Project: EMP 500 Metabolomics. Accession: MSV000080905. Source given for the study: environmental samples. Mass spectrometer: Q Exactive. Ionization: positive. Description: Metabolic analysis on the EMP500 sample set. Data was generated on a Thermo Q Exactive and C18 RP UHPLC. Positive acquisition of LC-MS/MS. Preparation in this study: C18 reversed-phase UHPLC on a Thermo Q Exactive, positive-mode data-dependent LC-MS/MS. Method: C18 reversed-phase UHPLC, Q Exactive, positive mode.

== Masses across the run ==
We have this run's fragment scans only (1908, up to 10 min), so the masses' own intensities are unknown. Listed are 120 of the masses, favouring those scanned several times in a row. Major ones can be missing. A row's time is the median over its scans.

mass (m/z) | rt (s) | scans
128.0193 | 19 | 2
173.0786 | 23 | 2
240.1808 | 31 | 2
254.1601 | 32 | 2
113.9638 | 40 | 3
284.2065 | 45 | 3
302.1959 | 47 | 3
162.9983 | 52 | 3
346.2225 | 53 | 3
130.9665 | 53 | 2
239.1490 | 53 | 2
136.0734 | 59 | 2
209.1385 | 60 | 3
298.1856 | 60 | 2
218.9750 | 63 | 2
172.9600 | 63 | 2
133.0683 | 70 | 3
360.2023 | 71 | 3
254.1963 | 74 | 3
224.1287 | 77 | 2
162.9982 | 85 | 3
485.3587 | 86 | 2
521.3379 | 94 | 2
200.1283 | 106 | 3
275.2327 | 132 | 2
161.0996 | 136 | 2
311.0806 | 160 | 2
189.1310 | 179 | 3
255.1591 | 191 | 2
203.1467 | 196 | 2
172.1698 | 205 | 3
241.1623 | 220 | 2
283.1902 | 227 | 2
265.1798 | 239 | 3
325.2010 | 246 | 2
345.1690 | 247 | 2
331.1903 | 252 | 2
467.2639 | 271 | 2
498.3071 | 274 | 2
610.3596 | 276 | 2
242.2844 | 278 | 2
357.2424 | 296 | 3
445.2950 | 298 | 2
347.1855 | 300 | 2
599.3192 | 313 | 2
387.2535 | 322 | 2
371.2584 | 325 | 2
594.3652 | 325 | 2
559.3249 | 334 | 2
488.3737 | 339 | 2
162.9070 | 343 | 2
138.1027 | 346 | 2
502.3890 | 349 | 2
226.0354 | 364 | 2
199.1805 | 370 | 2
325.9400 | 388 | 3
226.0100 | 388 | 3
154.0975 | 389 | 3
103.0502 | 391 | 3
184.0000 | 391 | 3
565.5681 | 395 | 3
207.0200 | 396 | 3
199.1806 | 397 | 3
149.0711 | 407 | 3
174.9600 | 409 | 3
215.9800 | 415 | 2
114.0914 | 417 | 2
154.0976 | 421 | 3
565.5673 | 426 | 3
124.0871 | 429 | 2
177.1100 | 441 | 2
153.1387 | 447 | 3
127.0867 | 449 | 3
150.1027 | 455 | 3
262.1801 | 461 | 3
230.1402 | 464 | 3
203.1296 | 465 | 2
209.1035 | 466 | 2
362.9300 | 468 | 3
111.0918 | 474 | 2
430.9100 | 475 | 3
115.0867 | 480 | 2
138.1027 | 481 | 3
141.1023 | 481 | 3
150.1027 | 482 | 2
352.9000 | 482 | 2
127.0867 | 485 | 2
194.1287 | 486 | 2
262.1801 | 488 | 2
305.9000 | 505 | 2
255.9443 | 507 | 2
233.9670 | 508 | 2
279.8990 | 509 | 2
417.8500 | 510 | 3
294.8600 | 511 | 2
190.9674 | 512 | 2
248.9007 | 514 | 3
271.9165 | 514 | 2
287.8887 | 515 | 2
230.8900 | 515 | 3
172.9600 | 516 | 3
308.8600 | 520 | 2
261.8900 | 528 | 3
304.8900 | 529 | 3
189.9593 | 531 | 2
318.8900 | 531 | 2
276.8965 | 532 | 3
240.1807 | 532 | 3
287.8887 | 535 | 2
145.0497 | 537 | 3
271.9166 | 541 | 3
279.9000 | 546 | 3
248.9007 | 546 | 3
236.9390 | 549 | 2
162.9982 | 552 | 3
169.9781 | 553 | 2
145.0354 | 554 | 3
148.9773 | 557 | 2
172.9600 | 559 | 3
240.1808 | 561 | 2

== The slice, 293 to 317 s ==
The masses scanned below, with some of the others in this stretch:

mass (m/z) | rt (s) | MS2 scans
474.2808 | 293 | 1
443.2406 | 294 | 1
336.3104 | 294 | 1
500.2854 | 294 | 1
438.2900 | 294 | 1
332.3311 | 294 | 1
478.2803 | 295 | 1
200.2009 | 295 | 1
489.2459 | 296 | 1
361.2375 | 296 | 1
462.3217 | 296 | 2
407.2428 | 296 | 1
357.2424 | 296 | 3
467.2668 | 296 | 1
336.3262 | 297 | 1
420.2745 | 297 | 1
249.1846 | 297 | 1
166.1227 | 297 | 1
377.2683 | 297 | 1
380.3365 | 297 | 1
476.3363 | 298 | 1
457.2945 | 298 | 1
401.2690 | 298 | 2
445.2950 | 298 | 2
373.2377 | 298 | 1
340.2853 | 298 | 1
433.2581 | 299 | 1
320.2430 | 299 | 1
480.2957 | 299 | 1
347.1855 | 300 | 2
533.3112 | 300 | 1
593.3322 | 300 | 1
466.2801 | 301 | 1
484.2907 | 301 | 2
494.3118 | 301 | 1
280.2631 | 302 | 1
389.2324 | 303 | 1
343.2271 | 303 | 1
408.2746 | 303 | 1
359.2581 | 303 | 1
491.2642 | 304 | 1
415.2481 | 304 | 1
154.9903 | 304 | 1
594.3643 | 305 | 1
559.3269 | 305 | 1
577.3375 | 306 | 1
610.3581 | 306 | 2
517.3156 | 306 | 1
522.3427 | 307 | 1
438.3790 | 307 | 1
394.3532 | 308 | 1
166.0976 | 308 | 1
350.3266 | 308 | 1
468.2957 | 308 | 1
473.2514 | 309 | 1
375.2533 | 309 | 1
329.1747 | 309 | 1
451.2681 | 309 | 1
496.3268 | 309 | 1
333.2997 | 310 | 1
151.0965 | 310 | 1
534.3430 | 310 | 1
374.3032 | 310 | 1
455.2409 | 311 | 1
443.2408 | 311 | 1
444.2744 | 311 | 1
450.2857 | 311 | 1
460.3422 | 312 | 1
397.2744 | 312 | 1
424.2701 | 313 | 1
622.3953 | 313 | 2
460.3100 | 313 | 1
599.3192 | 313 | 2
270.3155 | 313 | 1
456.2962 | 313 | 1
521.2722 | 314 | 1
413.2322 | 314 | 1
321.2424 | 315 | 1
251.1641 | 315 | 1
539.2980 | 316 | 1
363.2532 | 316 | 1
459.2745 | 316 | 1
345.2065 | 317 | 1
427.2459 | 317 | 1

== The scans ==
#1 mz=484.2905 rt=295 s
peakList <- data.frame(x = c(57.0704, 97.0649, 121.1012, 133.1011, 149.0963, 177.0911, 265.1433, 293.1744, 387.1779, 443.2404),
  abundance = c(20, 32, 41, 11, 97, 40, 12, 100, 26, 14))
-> Likely formula C25H38O8 ([M+NH4]+, ion C25H42NO8+). Confidence 0.92.
Fragment ions: m/z 57.0704 C4H9+; m/z 97.0649 C6H9O+; m/z 121.1012 C9H13+; m/z 133.1011 C10H13+; m/z 149.0963 C10H13O+; m/z 177.0911 C11H13O2+; m/z 265.1433 C15H21O4+; m/z 293.1744 C17H25O4+

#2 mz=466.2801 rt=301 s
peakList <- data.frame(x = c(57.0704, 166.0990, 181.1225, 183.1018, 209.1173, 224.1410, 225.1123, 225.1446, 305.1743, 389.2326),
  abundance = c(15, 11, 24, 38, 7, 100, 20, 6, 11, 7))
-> Likely formula C25H36O7 ([M+NH4]+, ion C25H40NO7+). Confidence 0.78.
Fragment ions: m/z 57.0704 C4H9+; m/z 166.0990 C10H14O2+•; m/z 181.1225 C11H17O2+; m/z 183.1018 C10H15O3+; m/z 209.1173 C12H17O3+; m/z 224.1410 C13H20O3+•; m/z 225.1123 C12H17O4+; m/z 305.1743 C18H25O4+; m/z 389.2326 C23H33O5+

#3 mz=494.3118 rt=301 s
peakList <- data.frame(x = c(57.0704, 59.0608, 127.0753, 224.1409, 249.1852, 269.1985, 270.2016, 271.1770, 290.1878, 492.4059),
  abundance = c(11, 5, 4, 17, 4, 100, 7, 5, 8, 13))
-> Fragments with one fitting formula: 57.0704 C4H9+. Formula candidates: C27H44NO7+ 0.48. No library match.

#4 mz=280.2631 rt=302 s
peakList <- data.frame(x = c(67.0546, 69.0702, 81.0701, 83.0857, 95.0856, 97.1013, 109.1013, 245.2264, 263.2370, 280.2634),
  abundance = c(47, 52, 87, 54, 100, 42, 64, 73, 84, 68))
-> Tentatively the lipid FA 18:2 amide (C18H33NO, [M+H]+). Confidence 0.66.
Fragment ions: m/z 67.0546 C5H7+; m/z 69.0702 C5H9+; m/z 81.0701 C6H9+; m/z 83.0857 C6H11+; m/z 95.0856 C7H11+; m/z 97.1013 C7H13+; m/z 109.1013 C8H13+; m/z 245.2264 C18H29+; m/z 263.2370 C18H31O+; m/z 280.2634 precursor

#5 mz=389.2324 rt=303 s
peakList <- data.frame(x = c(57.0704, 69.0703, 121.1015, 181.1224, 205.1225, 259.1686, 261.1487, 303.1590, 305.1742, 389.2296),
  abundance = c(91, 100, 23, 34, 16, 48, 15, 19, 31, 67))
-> Formula candidates: C23H33O5+ 0.85. If C23H33O5+: assigned ions: 305.1742 C18H25O4+, 303.1590 C18H23O4+, 261.1487 C16H21O3+, 259.1686 C17H23O2+, 205.1225 C13H17O2+, 181.1224 C11H17O2+, 121.1015 C9H13+, 69.0703 C5H9+, 57.0704 C4H9+. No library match.

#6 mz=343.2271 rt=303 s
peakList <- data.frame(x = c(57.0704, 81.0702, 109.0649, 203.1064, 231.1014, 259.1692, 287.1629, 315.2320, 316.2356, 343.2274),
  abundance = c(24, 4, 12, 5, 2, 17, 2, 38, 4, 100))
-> Ion formula C22H31O3+; adduct and structure open. Confidence 0.99.
Fragment ions: m/z 57.0704 C4H9+; m/z 81.0702 C6H9+; m/z 109.0649 C7H9O+; m/z 203.1064 C13H15O2+; m/z 231.1014 C14H15O3+; m/z 259.1692 C17H23O2+; m/z 315.2320 C21H31O2+; m/z 343.2274 precursor

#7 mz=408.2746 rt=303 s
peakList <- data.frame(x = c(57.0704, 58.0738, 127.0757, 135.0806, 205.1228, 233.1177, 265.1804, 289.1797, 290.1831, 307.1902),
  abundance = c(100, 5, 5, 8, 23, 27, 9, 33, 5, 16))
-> Likely formula C23H34O5 ([M+NH4]+, ion C23H38NO5+). Confidence 0.87.
Fragment ions: m/z 57.0704 C4H9+; m/z 127.0757 C7H11O2+; m/z 135.0806 C9H11O+; m/z 205.1228 C13H17O2+; m/z 233.1177 C14H17O3+; m/z 265.1804 C16H25O3+; m/z 289.1797 C18H25O3+; m/z 307.1902 C18H27O4+

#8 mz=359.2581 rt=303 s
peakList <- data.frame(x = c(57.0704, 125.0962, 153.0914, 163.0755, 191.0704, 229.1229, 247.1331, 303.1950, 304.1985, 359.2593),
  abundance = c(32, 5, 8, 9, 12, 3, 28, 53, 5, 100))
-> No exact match. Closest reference: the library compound, CC(C)(C)c1cc(C=C2CCOC2=O)cc(C(C)(C)C)c1O ([M+H]+ 303.1955), shifted by +56.0626 (+C4H8). So [M+H]+ of C23H34O3. The formula is firmer than the structure.
Fragment ions: m/z 57.0704 C4H9+; m/z 163.0755 C10H11O2+; m/z 191.0704 C11H11O3+; m/z 229.1229 C15H17O2+; m/z 247.1331 C15H19O3+; m/z 303.1950 C19H27O3+; m/z 359.2593 precursor

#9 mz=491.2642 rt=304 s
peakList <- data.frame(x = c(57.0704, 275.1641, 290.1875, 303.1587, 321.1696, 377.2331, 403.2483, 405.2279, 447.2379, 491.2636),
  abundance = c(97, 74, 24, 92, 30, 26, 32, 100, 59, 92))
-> Formula candidates: C27H39O8+ 0.80. If C27H39O8+: assigned ions: 447.2379 C25H35O7+, 405.2279 C23H33O6+, 403.2483 C24H35O5+, 377.2331 C22H33O5+, 321.1696 C18H25O5+, 303.1587 C18H23O4+, 275.1641 C17H23O3+, 57.0704 C4H9+. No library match.

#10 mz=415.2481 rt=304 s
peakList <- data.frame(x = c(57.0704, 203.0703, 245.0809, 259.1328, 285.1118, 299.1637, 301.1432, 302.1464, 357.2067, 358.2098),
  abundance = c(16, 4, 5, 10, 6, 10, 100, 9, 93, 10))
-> Ion formula probably C25H35O5+. Confidence 0.52.
Fragment ions: m/z 57.0704 C4H9+; m/z 203.0703 C12H11O3+; m/z 245.0809 C14H13O4+; m/z 259.1328 C16H19O3+; m/z 285.1118 C17H17O4+; m/z 299.1637 C19H23O3+; m/z 301.1432 C18H21O4+; m/z 357.2067 C22H29O4+

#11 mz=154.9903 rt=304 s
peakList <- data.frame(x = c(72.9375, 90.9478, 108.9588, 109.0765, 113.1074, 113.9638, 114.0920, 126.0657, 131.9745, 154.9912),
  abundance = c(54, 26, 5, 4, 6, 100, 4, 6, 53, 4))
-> Reads as inorganic or metal-containing ion. Confidence 0.80.

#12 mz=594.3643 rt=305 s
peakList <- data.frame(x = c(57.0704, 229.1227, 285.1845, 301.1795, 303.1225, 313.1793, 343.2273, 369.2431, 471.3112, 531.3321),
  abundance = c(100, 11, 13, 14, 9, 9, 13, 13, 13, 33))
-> Likely formula C32H48O9 ([M+NH4]+, ion C32H52NO9+). Confidence 0.97.
Fragment ions: m/z 57.0704 C4H9+; m/z 229.1227 C15H17O2+; m/z 285.1845 C19H25O2+; m/z 301.1795 C19H25O3+; m/z 303.1225 C17H19O5+; m/z 313.1793 C20H25O3+; m/z 343.2273 C22H31O3+; m/z 369.2431 C24H33O3+; m/z 471.3112 C29H43O5+; m/z 531.3321 C31H47O7+

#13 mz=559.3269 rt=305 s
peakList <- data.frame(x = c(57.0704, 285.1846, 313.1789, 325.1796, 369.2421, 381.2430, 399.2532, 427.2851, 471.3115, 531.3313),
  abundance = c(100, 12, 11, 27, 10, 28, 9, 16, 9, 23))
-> Ion formula C32H47O8+; adduct and structure open. Confidence 0.97. Class: Prenol lipids.
Fragment ions: m/z 57.0704 C4H9+; m/z 285.1846 C19H25O2+; m/z 313.1789 C20H25O3+; m/z 325.1796 C21H25O3+; m/z 369.2421 C24H33O3+; m/z 381.2430 C25H33O3+; m/z 399.2532 C25H35O4+; m/z 427.2851 C27H39O4+; m/z 471.3115 C29H43O5+; m/z 531.3313 C31H47O7+

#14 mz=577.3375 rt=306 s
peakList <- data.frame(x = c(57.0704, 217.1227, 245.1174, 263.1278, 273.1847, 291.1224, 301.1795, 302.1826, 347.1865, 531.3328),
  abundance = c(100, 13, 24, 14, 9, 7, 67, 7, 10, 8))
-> Appears at about the same time as scan 12, and the two masses fit one molecule, C32H48O9, as [M+NH4]+ there and [M+H]+ here. So this ion is probably C32H49O9+.
Fragment ions: m/z 57.0704 C4H9+; m/z 217.1227 C14H17O2+; m/z 245.1174 C15H17O3+; m/z 263.1278 C15H19O4+; m/z 273.1847 C18H25O2+; m/z 291.1224 C16H19O5+; m/z 301.1795 C19H25O3+; m/z 347.1865 C20H27O5+; m/z 531.3328 C31H47O7+

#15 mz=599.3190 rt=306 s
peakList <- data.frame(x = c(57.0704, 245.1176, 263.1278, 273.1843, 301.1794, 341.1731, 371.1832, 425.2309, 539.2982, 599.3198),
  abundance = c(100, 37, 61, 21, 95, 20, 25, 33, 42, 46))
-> Likely formula C32H48O9 ([M+Na]+, ion C32H48NaO9+). Confidence 0.98.
Fragment ions: m/z 57.0704 C4H9+; m/z 245.1176 C15H17O3+; m/z 263.1278 C15H19O4+; m/z 341.1731 C19H26NaO4+; m/z 371.1832 C20H28NaO5+; m/z 539.2982 C30H44NaO7+; m/z 599.3198 precursor

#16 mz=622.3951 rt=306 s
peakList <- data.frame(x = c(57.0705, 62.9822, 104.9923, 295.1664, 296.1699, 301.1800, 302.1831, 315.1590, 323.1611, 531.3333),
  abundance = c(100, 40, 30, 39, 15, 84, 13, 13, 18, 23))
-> Likely formula C34H52O9 ([M+NH4]+, ion C34H56NO9+). Confidence 0.98. Class: Prenol lipids.
Fragment ions: m/z 57.0705 C4H9+; m/z 301.1800 C19H25O3+; m/z 315.1590 C19H23O4+; m/z 531.3333 C31H47O7+

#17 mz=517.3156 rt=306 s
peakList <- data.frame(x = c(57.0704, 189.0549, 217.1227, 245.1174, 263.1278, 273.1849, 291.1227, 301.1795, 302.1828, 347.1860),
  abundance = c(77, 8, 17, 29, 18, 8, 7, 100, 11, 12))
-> Ion formula probably C30H45O7+. This ion alone may not settle the call. Confidence 0.89.
Fragment ions: m/z 57.0704 C4H9+; m/z 189.0549 C11H9O3+; m/z 217.1227 C14H17O2+; m/z 245.1174 C15H17O3+; m/z 263.1278 C15H19O4+; m/z 273.1849 C18H25O2+; m/z 291.1227 C16H19O5+; m/z 301.1795 C19H25O3+; m/z 347.1860 C20H27O5+

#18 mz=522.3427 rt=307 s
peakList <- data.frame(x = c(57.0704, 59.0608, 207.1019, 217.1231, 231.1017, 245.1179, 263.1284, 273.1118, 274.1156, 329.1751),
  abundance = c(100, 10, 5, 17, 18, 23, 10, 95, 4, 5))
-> Likely formula C29H44O7 ([M+NH4]+, ion C29H48NO7+). Confidence 0.79.
Fragment ions: m/z 57.0704 C4H9+; m/z 207.1019 C12H15O3+; m/z 217.1231 C14H17O2+; m/z 231.1017 C14H15O3+; m/z 245.1179 C15H17O3+; m/z 263.1284 C15H19O4+; m/z 273.1118 C16H17O4+

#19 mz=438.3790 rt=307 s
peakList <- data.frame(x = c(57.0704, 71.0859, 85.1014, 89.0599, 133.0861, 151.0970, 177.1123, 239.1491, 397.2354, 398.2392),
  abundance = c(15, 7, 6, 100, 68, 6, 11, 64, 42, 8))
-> Likely formula C23H48O6 ([M+NH4]+, ion C23H52NO6+). Confidence 0.99.
Fragment ions: m/z 57.0704 C4H9+; m/z 71.0859 C5H11+; m/z 85.1014 C6H13+; m/z 151.0970 C6H15O4+; m/z 239.1491 C10H23O6+

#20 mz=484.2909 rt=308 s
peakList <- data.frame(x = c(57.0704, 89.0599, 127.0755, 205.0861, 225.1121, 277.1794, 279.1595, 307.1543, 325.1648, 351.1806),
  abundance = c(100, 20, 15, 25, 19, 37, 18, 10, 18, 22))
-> Ion formula probably C25H42NO8+. Confidence 0.75.
Fragment ions: m/z 57.0704 C4H9+; m/z 89.0599 C4H9O2+; m/z 127.0755 C7H11O2+; m/z 205.0861 C12H13O3+; m/z 225.1121 C12H17O4+; m/z 277.1794 C17H25O3+; m/z 279.1595 C16H23O4+; m/z 307.1543 C17H23O5+; m/z 325.1648 C17H25O6+; m/z 351.1806 C19H27O6+

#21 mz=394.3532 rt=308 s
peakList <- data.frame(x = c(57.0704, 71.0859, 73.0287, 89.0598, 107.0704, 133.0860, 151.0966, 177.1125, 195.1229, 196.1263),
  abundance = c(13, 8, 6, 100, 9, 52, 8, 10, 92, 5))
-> Likely formula C21H44O5 ([M+NH4]+, ion C21H48NO5+). Confidence 0.98. Class: Organooxygen compounds.
Fragment ions: m/z 57.0704 C4H9+; m/z 71.0859 C5H11+; m/z 73.0287 C3H5O2+; m/z 107.0704 C4H11O3+; m/z 151.0966 C6H15O4+; m/z 195.1229 C8H19O5+

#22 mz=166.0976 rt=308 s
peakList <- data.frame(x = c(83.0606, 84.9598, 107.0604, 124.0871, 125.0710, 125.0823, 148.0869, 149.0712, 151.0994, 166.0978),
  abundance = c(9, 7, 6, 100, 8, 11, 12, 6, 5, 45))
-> Likely formula C8H11N3O ([M+H]+, ion C8H12N3O+). Confidence 0.88.
Chance of each structure for C8H11N3O [M+H]+: N-(2,5-dimethylpyrimidin-4-yl)acetamide, CC(=O)Nc1nc(C)ncc1C (in silico), p=0.09; CC(=O)Nc1cnc(C)nc1C (in silico), p=0.04; CC(=O)Nc1nc(C)cnc1C (in silico), p=0.04; something else, p=0.83
Fragment ions: m/z 83.0606 C4H7N2+; m/z 107.0604 C6H7N2+; m/z 124.0871 C6H10N3+; m/z 125.0710 C6H9N2O+; m/z 148.0869 C8H10N3+; m/z 149.0712 C8H9N2O+; m/z 166.0978 precursor

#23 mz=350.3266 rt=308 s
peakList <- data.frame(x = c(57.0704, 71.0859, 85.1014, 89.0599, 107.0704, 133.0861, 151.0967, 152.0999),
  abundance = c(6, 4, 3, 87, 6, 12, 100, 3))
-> Tentatively 2-[2-(2-tridecoxyethoxy)ethoxy]ethanol, CCCCCCCCCCCCCOCCOCCOCCO or a related isomer (C19H40O4, [M+NH4]+). Confidence 0.57. Class: Organooxygen compounds.
Fragment ions: m/z 57.0704 C4H9+; m/z 71.0859 C5H11+; m/z 107.0704 C4H11O3+; m/z 151.0967 C6H15O4+

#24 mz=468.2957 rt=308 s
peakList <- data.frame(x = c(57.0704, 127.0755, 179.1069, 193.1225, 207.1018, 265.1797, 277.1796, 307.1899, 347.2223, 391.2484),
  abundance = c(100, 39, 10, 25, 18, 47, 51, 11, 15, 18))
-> Likely formula C25H38O7 ([M+NH4]+, ion C25H42NO7+). Confidence 0.83.
Fragment ions: m/z 57.0704 C4H9+; m/z 127.0755 C7H11O2+; m/z 179.1069 C11H15O2+; m/z 193.1225 C12H17O2+; m/z 207.1018 C12H15O3+; m/z 265.1797 C16H25O3+; m/z 277.1796 C17H25O3+; m/z 307.1899 C18H27O4+; m/z 347.2223 C21H31O4+; m/z 391.2484 C23H35O5+

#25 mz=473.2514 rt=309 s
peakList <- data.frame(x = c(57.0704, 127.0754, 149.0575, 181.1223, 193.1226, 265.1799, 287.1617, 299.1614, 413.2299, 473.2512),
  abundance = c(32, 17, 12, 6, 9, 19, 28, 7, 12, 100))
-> Comes out with scan 24, and the two masses fit one molecule, C25H38O7, as [M+NH4]+ there and [M+Na]+ here. So this ion is probably C25H38NaO7+.
Fragment ions: m/z 57.0704 C4H9+; m/z 127.0754 C7H11O2+; m/z 149.0575 C7H10NaO2+; m/z 181.1223 C11H17O2+; m/z 193.1226 C12H17O2+; m/z 265.1799 C16H25O3+; m/z 287.1617 C16H24NaO3+; m/z 299.1614 C17H24NaO3+; m/z 413.2299 C23H34NaO5+; m/z 473.2512 precursor

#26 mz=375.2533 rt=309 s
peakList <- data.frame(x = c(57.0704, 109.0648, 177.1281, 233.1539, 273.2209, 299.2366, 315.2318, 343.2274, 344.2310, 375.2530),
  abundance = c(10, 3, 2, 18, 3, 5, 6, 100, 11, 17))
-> Ion formula C23H35O4+; adduct and structure open. Confidence 0.99.
Fragment ions: m/z 57.0704 C4H9+; m/z 233.1539 C15H21O2+; m/z 299.2366 C21H31O+; m/z 315.2318 C21H31O2+; m/z 343.2274 C22H31O3+; m/z 375.2530 precursor

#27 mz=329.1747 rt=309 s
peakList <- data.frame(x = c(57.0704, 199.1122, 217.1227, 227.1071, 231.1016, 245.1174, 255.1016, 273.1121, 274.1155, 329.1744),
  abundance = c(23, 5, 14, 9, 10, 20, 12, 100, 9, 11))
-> Ion formula C20H25O4+; adduct and structure open. Confidence 1.00.
Fragment ions: m/z 57.0704 C4H9+; m/z 199.1122 C14H15O+; m/z 217.1227 C14H17O2+; m/z 227.1071 C15H15O2+; m/z 231.1016 C14H15O3+; m/z 245.1174 C15H17O3+; m/z 255.1016 C16H15O3+; m/z 273.1121 C16H17O4+; m/z 329.1744 precursor

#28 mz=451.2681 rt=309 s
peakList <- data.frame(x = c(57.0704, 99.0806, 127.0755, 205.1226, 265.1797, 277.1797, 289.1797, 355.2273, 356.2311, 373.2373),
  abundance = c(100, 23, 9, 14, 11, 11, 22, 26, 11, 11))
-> Elutes with scan 24, and the two masses fit one molecule, C25H38O7, as [M+NH4]+ there and [M+H]+ here. The ion is then C25H39O7+.
Fragment ions: m/z 57.0704 C4H9+; m/z 99.0806 C6H11O+; m/z 127.0755 C7H11O2+; m/z 205.1226 C13H17O2+; m/z 265.1797 C16H25O3+; m/z 277.1797 C17H25O3+; m/z 289.1797 C18H25O3+; m/z 355.2273 C23H31O3+; m/z 373.2373 C23H33O4+

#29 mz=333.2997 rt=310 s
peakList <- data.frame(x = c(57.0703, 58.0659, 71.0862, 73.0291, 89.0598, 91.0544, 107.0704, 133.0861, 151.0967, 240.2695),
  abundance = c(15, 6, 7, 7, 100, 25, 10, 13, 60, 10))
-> Appears at about the same time as scan 23, and the two masses fit one molecule, C19H40O4, as [M+NH4]+ there and [M+H]+ here. Tentatively 2-[2-(2-tridecoxyethoxy)ethoxy]ethanol, CCCCCCCCCCCCCOCCOCCOCCO or a related isomer (C19H40O4, [M+H]+). Confidence 0.59.
Fragment ions: m/z 57.0703 C4H9+; m/z 71.0862 C5H11+; m/z 73.0291 C3H5O2+; m/z 91.0544 C7H7+; m/z 107.0704 C4H11O3+; m/z 151.0967 C6H15O4+

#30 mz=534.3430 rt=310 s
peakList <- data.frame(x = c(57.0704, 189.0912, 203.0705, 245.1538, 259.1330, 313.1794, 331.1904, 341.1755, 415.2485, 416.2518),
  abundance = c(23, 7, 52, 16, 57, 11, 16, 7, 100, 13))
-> Likely formula C30H44O7 ([M+NH4]+, ion C30H48NO7+). Confidence 0.97.
Fragment ions: m/z 57.0704 C4H9+; m/z 189.0912 C12H13O2+; m/z 203.0705 C12H11O3+; m/z 245.1538 C16H21O2+; m/z 259.1330 C16H19O3+; m/z 313.1794 C20H25O3+; m/z 331.1904 C20H27O4+; m/z 415.2485 C25H35O5+

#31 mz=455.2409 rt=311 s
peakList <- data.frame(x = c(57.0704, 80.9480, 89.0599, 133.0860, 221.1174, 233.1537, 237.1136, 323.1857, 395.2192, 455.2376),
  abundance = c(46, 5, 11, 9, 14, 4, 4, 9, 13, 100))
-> Mass differences fit C2H4O2 to 395.2192. Fragments with one fitting formula: 89.0599 C4H9O2+, 57.0704 C4H9+. No formula scored well. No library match.

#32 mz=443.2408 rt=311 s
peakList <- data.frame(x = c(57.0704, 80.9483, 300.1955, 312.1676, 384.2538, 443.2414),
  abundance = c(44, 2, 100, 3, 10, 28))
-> Ion formula C24H36NaO6+; adduct and structure open. This ion alone may not settle the call.

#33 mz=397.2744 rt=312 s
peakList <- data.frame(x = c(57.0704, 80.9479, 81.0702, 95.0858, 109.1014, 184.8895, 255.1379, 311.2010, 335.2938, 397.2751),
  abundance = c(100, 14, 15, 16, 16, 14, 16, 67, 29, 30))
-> Ion formula C26H37O3+; adduct and structure open. Confidence 0.96.
Fragment ions: m/z 57.0704 C4H9+; m/z 81.0702 C6H9+; m/z 95.0858 C7H11+; m/z 109.1014 C8H13+; m/z 255.1379 C17H19O2+; m/z 311.2010 C21H27O2+; m/z 397.2751 precursor

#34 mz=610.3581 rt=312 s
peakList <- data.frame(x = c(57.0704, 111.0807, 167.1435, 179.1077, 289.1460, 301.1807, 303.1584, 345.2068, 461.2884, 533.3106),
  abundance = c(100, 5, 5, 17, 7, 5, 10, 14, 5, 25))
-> Likely formula C32H48O10 ([M+NH4]+, ion C32H52NO10+). A better scan would help confirm this. Confidence 0.74.
Fragment ions: m/z 57.0704 C4H9+; m/z 111.0807 C7H11O+; m/z 167.1435 C11H19O+; m/z 179.1077 C11H15O2+; m/z 301.1807 C19H25O3+; m/z 303.1584 C18H23O4+; m/z 345.2068 C21H29O4+; m/z 461.2884 C27H41O6+; m/z 533.3106 C30H45O8+

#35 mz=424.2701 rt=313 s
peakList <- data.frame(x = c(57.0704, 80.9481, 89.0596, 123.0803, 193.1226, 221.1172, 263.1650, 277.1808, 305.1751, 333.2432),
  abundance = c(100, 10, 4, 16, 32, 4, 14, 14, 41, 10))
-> Formula candidates: C23H38NO6+ 0.74. If C23H38NO6+: fragments: 333.2432 C21H33O3+, 305.1751 C18H25O4+, 277.1808 C17H25O3+, 263.1650 C16H23O3+, 193.1226 C12H17O2+, 123.0803 C8H11O+, 57.0704 C4H9+. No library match.

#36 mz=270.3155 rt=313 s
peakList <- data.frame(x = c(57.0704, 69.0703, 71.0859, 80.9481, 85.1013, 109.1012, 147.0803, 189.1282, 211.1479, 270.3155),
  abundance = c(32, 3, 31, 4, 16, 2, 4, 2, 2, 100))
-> Ion formula C18H40N+; adduct and structure open. Confidence 1.00. Class: Organonitrogen compounds.
Fragment ions: m/z 57.0704 C4H9+; m/z 69.0703 C5H9+; m/z 71.0859 C5H11+; m/z 85.1013 C6H13+; m/z 270.3155 precursor

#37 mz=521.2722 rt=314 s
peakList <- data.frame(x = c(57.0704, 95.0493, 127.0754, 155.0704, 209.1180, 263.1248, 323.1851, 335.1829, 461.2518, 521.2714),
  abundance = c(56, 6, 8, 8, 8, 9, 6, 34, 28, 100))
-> Likely formula C26H42O9 ([M+Na]+, ion C26H42NaO9+). Confidence 1.00.
Fragment ions: m/z 57.0704 C4H9+; m/z 95.0493 C6H7O+; m/z 127.0754 C7H11O2+; m/z 155.0704 C8H11O3+; m/z 209.1180 C12H17O3+; m/z 263.1248 C13H20NaO4+; m/z 335.1829 C17H28NaO5+; m/z 461.2518 C24H38NaO7+; m/z 521.2714 precursor

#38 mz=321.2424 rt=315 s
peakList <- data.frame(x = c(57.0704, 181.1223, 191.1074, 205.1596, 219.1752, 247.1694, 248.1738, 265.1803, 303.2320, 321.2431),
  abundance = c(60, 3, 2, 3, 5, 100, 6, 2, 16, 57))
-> Ion formula C20H33O3+; adduct and structure open. Confidence 1.00.
Fragment ions: m/z 57.0704 C4H9+; m/z 219.1752 C15H23O+; m/z 247.1694 C16H23O2+; m/z 303.2320 C20H31O2+; m/z 321.2431 precursor

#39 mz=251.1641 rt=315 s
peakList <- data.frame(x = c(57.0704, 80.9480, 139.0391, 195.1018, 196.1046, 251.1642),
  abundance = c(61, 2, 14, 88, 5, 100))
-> Likely formula C15H22O3 ([M+H]+, ion C15H23O3+). Confidence 0.98. Class: Benzene and substituted derivatives.
Fragment ions: m/z 57.0704 C4H9+; m/z 139.0391 C7H7O3+; m/z 195.1018 C11H15O3+; m/z 251.1642 precursor

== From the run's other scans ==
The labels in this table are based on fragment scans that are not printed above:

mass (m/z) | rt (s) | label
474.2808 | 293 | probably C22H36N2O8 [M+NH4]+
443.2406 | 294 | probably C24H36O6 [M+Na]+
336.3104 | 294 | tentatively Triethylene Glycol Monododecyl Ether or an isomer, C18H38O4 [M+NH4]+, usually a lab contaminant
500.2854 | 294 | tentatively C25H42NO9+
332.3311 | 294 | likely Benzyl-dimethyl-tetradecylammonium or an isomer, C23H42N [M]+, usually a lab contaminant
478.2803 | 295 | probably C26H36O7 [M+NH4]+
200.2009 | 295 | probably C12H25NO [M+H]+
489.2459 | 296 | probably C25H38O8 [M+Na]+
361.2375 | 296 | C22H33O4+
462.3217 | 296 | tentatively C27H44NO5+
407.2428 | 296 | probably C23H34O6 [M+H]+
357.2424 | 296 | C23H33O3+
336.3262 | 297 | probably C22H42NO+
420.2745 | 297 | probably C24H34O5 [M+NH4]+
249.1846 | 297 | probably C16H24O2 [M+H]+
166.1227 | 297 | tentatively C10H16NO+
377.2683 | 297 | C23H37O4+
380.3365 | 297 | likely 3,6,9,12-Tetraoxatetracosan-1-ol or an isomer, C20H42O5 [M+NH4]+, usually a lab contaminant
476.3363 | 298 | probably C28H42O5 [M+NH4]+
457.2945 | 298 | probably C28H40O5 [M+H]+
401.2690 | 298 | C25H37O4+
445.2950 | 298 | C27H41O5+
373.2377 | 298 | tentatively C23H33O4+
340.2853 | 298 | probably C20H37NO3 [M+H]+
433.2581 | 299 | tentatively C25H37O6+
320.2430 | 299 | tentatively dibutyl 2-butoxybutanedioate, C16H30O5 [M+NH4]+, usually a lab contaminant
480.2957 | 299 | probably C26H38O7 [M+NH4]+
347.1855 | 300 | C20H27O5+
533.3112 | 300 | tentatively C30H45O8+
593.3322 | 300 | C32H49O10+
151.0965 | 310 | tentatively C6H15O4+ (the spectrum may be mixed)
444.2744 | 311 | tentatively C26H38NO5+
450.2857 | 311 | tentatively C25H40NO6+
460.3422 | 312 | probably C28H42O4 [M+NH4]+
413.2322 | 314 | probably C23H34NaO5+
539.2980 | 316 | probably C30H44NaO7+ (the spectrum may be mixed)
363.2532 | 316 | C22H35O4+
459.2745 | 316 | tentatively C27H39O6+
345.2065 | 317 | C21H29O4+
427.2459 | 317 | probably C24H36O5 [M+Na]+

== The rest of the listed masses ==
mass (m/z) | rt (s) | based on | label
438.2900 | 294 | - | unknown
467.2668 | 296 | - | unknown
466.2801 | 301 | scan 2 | probably C25H36O7 [M+NH4]+
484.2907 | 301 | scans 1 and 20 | probably C25H38O8 [M+NH4]+
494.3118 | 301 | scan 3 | unknown
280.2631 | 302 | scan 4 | tentatively FA 18:2 amide, C18H33NO [M+H]+
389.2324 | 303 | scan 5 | unknown
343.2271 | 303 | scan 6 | C22H31O3+
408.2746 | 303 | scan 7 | probably C23H34O5 [M+NH4]+
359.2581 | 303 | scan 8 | probably C23H34O3 [M+H]+
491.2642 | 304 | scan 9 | unknown
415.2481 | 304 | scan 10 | tentatively C25H35O5+
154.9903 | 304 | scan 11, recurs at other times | probably an inorganic or metal-containing ion (perhaps background, or a peak's tail)
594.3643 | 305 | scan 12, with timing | probably [M+NH4]+ of the molecule that gives 577.3375 (C32H48O9)
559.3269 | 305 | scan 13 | C32H47O8+
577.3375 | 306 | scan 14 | probably C32H48O9 [M+H]+
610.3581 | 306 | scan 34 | probably C32H48O10 [M+NH4]+
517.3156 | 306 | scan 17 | tentatively C30H45O7+
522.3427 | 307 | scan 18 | probably C29H44O7 [M+NH4]+
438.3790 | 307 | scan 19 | probably C23H48O6 [M+NH4]+
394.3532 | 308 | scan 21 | probably C21H44O5 [M+NH4]+
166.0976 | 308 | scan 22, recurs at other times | probably C8H11N3O [M+H]+ (perhaps background, or a peak's tail)
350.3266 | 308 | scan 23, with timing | probably [M+NH4]+ of the molecule that gives 333.2997 (tentatively 2-[2-(2-tridecoxyethoxy)ethoxy]ethanol or an isomer), usually a lab contaminant
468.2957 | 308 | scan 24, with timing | probably [M+NH4]+ of the molecule that gives 451.2681 (C25H38O7)
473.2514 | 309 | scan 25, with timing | probably [M+Na]+ of the molecule that gives 451.2681 (C25H38O7)
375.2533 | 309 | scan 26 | C23H35O4+
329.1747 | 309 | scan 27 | C20H25O4+
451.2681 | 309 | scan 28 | probably C25H38O7 [M+H]+
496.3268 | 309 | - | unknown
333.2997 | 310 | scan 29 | tentatively 2-[2-(2-tridecoxyethoxy)ethoxy]ethanol or an isomer, C19H40O4 [M+H]+, usually a lab contaminant
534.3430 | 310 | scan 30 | probably C30H44O7 [M+NH4]+
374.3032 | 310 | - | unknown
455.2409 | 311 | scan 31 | unknown
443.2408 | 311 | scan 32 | probably C24H36NaO6+
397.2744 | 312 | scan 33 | C26H37O3+
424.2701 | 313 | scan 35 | unknown
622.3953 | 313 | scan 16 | probably C34H52O9 [M+NH4]+
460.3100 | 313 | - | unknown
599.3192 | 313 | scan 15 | probably C32H48O9 [M+Na]+
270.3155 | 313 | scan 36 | C18H40N+
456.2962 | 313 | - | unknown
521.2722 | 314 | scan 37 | probably C26H42O9 [M+Na]+
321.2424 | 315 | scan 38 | C20H33O3+
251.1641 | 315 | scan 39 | probably C15H22O3 [M+H]+

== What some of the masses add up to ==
- At 306 s, 2 masses probably come from one molecule, C32H48O9: 577.3375 [M+H]+ and 594.3643 [M+NH4]+.
- At 309 s, 3 masses probably come from one molecule, C25H38O7: 451.2681 [M+H]+, 473.2514 [M+Na]+ and 468.2957 [M+NH4]+.
- At 310 s, 2 masses probably come from one molecule, tentatively 2-[2-(2-tridecoxyethoxy)ethoxy]ethanol or an isomer (C19H40O4), usually a lab contaminant: 333.2997 [M+H]+ and 350.3266 [M+NH4]+.